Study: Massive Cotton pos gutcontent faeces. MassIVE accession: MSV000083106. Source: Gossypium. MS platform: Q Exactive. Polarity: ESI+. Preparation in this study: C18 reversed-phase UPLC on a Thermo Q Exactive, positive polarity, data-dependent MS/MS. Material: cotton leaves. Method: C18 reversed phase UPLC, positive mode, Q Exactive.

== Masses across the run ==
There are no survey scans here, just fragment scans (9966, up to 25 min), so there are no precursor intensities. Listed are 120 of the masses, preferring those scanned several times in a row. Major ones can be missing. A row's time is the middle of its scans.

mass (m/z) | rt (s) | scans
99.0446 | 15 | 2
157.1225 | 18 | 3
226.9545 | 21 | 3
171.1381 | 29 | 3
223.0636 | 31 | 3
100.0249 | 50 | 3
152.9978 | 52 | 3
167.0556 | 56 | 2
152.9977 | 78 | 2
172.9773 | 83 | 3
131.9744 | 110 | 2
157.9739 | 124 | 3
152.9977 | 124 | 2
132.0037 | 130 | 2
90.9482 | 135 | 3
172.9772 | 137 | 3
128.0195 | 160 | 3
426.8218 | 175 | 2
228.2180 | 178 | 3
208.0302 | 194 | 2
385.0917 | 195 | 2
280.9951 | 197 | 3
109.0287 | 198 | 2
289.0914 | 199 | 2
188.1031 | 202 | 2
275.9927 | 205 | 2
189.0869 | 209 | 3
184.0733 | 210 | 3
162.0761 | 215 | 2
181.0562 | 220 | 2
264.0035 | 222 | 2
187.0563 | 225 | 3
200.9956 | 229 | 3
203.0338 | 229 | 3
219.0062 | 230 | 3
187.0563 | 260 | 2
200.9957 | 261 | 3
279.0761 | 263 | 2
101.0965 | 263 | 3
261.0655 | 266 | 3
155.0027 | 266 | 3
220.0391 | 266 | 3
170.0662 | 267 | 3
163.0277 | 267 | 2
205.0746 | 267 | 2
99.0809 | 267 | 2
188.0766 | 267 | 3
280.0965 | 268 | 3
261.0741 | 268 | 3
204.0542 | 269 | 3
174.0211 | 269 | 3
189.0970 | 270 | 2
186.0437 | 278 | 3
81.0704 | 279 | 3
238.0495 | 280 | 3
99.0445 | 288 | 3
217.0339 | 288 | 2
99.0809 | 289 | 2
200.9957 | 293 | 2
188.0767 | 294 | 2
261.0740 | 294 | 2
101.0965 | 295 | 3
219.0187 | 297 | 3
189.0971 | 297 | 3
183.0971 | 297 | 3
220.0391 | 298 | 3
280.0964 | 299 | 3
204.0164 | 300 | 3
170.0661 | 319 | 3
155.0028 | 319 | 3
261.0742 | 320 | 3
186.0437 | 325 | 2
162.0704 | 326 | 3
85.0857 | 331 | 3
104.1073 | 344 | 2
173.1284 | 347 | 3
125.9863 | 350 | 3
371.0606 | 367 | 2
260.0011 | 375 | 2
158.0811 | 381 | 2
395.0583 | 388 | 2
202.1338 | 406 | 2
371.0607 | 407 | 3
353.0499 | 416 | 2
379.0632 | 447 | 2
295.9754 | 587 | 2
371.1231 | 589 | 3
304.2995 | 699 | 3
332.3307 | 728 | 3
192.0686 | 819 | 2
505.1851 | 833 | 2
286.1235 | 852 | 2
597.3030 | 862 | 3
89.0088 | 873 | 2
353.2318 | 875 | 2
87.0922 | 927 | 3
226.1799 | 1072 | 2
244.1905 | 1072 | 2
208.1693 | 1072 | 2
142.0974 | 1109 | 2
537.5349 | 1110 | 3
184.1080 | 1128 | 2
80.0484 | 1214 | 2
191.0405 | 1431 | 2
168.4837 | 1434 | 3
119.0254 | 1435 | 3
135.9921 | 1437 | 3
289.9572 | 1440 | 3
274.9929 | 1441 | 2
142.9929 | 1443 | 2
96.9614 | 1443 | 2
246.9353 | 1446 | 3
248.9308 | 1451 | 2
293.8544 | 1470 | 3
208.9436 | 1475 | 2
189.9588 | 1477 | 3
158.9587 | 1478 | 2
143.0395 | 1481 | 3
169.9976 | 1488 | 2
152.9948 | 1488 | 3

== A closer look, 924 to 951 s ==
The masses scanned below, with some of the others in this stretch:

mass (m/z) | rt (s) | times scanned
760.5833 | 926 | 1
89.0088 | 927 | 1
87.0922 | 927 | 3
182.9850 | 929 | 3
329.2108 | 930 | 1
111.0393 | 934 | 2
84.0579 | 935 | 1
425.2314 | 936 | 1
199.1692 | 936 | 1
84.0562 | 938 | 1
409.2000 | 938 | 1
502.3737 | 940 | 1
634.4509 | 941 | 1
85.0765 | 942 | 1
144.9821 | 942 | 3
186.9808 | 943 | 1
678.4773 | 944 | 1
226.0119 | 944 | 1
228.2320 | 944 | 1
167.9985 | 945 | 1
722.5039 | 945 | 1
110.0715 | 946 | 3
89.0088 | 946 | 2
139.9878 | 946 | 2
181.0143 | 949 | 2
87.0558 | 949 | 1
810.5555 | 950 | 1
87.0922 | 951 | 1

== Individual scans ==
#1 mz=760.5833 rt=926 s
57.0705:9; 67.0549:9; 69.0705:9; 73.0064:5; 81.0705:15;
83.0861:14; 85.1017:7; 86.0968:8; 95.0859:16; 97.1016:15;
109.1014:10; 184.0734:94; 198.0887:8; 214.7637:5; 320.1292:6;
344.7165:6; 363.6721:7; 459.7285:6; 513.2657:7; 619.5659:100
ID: The ion is C42H83NO8P+. Estimated probability 0.99.
Fragment ions:
619.5659 = C40H75O4+
198.0887 = C6H17NO4P+
184.0734 = C5H15NO4P+
109.1014 = C8H13+
97.1016 = C7H13+
95.0859 = C7H11+
86.0968 = C5H12N+
85.1017 = C6H13+
83.0861 = C6H11+
81.0705 = C6H9+
69.0705 = C5H9+
67.0549 = C5H7+
57.0705 = C4H9+

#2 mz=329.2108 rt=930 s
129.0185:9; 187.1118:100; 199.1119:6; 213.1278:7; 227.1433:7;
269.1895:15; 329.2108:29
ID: Ion C21H29O3+, likely [M+H]+ of C21H28O3; structure open. Estimated probability 0.97. Class: Prenol lipids.
Possible structures for C21H28O3 [M+H]+ (probability):
49% methyl 7-oxodehydroabietate, COC(=O)C1(C)CCCC2(C)c3ccc(C(C)C)cc3C(=O)CC12
14% COC(=O)C1(C)CCCC2(C)c3cc(O)c(C(C)C)cc3C=CC12
6% C=C(C)c1cc(O)cc2c1CCC1C(C)(C(=O)OC)CCCC21C
31% not listed
Fragment ions:
329.2108 = precursor
227.1433 = C16H19O+
213.1278 = C15H17O+
199.1119 = C14H15O+
187.1118 = C13H15O+

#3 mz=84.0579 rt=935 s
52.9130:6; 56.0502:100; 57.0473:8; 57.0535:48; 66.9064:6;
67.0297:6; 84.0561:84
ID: Ion C3H6N3+, likely [M+H]+ of C3H5N3; structure open.

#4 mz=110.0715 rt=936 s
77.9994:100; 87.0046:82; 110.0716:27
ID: The ion is C5H8N3+. A better scan would help confirm this. Some main peaks are unassigned, so the spectrum may be mixed.

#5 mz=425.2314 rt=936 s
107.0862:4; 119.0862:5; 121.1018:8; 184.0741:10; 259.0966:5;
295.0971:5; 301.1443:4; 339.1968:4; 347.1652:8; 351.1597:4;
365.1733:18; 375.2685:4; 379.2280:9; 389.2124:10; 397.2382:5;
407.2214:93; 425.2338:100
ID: Tentative composition C26H33O5+. Estimated probability 0.85.
Fragment ions:
425.2338 = precursor
407.2214 = C26H31O4+ (loss of H2O)
397.2382 = C25H33O4+ (loss of CO)
389.2124 = C26H29O3+ (loss of 2 H2O)
379.2280 = C25H31O3+ (loss of CH2O2)
351.1597 = C22H23O4+ (loss of C4H10O)
347.1652 = C23H23O3+
339.1968 = C22H27O3+ (loss of C4H6O2)
301.1443 = C18H21O4+
295.0971 = C18H15O4+
259.0966 = C15H15O4+
121.1018 = C9H13+
119.0862 = C9H11+
107.0862 = C8H11+

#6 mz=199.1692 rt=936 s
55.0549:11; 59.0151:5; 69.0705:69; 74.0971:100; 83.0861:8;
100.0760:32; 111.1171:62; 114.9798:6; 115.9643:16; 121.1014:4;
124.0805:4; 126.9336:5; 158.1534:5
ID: Ion C12H23O2+, likely [M+H]+ of C12H22O2; structure open.

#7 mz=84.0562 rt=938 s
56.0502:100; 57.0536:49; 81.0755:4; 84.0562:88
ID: Ion C3H6N3+, likely [M+H]+ of C3H5N3; structure open.

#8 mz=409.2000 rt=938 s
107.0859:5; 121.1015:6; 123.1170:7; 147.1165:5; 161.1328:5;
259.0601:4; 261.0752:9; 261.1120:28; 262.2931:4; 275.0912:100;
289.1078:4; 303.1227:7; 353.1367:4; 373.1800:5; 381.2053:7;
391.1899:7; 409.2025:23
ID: The ion is C25H29O5+. Estimated probability 0.94.
Fragment ions:
409.2025 = precursor
373.1800 = C25H25O3+ (loss of 2 H2O)
303.1227 = C17H19O5+
289.1078 = C16H17O5+
275.0912 = C15H15O5+
261.1120 = C15H17O4+
259.0601 = C14H11O5+
161.1328 = C12H17+
147.1165 = C11H15+
123.1170 = C9H15+
121.1015 = C9H13+
107.0859 = C8H11+

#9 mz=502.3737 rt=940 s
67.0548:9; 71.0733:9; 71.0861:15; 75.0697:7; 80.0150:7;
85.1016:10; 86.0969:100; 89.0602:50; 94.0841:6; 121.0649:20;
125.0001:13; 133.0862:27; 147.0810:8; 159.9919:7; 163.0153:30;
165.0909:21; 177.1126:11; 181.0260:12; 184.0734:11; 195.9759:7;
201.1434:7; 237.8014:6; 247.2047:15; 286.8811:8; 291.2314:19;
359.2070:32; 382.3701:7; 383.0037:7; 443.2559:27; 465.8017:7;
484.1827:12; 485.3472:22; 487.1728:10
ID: The ion is C27H52NO7+. Estimated probability 0.92.
Fragment ions:
485.3472 = C27H49O7+ (loss of NH3)
382.3701 = C24H48NO2+
359.2070 = C18H31O7+
165.0909 = C10H13O2+
147.0810 = C10H11O+
121.0649 = C8H9O+
85.1016 = C6H13+
71.0861 = C5H11+
67.0548 = C5H7+

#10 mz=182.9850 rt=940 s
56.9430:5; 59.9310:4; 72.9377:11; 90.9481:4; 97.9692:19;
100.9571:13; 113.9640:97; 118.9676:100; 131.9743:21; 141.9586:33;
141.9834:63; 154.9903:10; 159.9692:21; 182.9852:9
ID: Probably not a sample metabolite as such: iron adduct ion, FeC5H7N2O2+. Estimated probability 0.93.

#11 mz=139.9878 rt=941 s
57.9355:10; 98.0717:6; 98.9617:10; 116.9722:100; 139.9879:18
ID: Probably not a sample metabolite as such: nickel adduct ion, NiC4H6N2+. Estimated probability 0.60.

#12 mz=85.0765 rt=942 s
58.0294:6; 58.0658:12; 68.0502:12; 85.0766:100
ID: Ion C4H9N2+, likely [M+H]+ of C4H8N2; structure open. Estimated probability 0.84.
Fragment ions:
85.0766 = precursor
68.0502 = C4H6N+ (loss of NH3)
58.0658 = C3H8N+ (loss of HCN)

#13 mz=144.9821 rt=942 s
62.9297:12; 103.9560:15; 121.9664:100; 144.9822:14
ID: Reads as inorganic or metal-containing ion. Estimated probability 0.80.

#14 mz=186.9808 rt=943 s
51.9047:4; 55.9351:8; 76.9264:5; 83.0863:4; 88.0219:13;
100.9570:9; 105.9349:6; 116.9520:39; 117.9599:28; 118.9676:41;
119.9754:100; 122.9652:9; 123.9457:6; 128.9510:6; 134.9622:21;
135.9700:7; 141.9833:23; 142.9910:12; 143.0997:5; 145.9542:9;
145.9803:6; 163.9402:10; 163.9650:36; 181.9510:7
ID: Reads as inorganic or metal-containing ion. Estimated probability 0.80.

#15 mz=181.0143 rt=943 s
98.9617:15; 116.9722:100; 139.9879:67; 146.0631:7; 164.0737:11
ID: Reads as inorganic or metal-containing ion. Estimated probability 0.80.

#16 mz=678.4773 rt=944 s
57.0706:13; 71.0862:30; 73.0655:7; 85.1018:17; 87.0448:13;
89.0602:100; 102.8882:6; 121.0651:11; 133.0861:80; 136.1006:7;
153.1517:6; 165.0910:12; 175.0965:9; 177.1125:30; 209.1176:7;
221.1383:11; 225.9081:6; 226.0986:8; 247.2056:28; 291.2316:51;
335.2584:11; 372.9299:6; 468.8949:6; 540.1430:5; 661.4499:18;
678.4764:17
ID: Ion C35H68NO11+, likely [M+NH4]+ of C35H64O11; structure open. Estimated probability 0.96. Class: Phenol ethers.
Possible structures for C35H64O11 [M+NH4]+ (probability):
29% CCCCCCCCCc1ccc(OCCOCCOCCOCCOCCOCCOCCOCCOCCOCCO)cc1
14% CCCCCCC(C)(C)c1ccc(OCCOCCOCCOCCOCCOCCOCCOCCOCCOCCO)cc1
6% CC(C)C(C)CC(C)(C)c1ccc(OCCOCCOCCOCCOCCOCCOCCOCCOCCOCCO)cc1
3% CC(C)CCCCCCc1ccc(OCCOCCOCCOCCOCCOCCOCCOCCOCCOCCO)cc1
48% not listed
Fragment ions:
678.4764 = precursor
335.2584 = C21H35O3+
291.2316 = C19H31O2+
247.2056 = C17H27O+
221.1383 = C10H21O5+
209.1176 = C12H17O3+
177.1125 = C8H17O4+
175.0965 = C8H15O4+
165.0910 = C10H13O2+
133.0861 = C6H13O3+
121.0651 = C8H9O+
89.0602 = C4H9O2+
87.0448 = C4H7O2+
85.1018 = C6H13+
73.0655 = C4H9O+
71.0862 = C5H11+
57.0706 = C4H9+

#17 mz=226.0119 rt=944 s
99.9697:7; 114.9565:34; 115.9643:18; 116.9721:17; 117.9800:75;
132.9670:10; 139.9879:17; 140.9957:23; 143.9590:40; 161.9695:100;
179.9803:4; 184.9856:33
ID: Reads as inorganic or metal-containing ion. Estimated probability 0.80.

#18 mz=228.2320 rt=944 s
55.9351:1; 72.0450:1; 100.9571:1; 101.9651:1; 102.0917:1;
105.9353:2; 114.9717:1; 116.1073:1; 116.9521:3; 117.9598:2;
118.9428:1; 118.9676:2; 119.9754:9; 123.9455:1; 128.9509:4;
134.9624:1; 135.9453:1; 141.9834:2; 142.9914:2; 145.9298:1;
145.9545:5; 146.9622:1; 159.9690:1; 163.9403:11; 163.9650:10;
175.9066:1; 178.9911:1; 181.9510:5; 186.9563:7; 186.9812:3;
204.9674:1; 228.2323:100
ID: Tentative composition C14H30NO+. The call may need more than this one scan.

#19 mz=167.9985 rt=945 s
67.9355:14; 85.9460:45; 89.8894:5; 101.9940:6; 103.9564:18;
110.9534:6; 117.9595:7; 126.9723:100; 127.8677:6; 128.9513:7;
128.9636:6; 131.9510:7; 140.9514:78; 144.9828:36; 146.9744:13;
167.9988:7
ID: Reads as inorganic or metal-containing ion. Estimated probability 0.80.

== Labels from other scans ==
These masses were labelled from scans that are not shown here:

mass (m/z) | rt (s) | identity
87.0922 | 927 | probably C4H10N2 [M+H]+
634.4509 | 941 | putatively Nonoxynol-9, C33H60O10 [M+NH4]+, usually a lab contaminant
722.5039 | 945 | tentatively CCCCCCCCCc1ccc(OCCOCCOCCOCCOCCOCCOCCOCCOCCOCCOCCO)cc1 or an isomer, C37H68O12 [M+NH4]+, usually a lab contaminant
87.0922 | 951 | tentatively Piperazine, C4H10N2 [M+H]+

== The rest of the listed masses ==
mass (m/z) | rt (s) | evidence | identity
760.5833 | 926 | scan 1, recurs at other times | C42H83NO8P+ (perhaps background, or a peak's tail)
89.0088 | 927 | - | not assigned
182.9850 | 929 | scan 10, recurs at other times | probably an iron adduct ion (perhaps background, or a peak's tail)
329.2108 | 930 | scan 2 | probably C21H28O3 [M+H]+
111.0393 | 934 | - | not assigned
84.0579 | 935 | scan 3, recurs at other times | probably C3H5N3 [M+H]+ (perhaps background, or a peak's tail)
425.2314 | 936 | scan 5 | tentatively C26H33O5+
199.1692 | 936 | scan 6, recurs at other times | probably C12H22O2 [M+H]+ (perhaps background, or a peak's tail)
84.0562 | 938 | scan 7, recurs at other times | probably C3H5N3 [M+H]+ (perhaps background, or a peak's tail)
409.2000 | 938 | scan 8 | C25H29O5+
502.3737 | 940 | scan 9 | C27H52NO7+
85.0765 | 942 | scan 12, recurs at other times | probably C4H8N2 [M+H]+ (perhaps background, or a peak's tail)
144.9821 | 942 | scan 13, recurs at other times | probably an inorganic or metal-containing ion (perhaps background, or a peak's tail)
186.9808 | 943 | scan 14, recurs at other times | probably an inorganic or metal-containing ion (perhaps background, or a peak's tail)
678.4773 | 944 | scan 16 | probably C35H64O11 [M+NH4]+
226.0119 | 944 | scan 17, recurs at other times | probably an inorganic or metal-containing ion (perhaps background, or a peak's tail)
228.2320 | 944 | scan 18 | tentatively C14H30NO+
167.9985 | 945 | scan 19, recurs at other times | probably an inorganic or metal-containing ion (perhaps background, or a peak's tail)
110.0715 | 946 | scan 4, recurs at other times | probably C5H8N3+ (the spectrum may be mixed) (perhaps background, or a peak's tail)
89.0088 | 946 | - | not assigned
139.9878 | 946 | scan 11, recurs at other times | probably a nickel adduct ion (perhaps background, or a peak's tail)
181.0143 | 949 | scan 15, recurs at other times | probably an inorganic or metal-containing ion (perhaps background, or a peak's tail)
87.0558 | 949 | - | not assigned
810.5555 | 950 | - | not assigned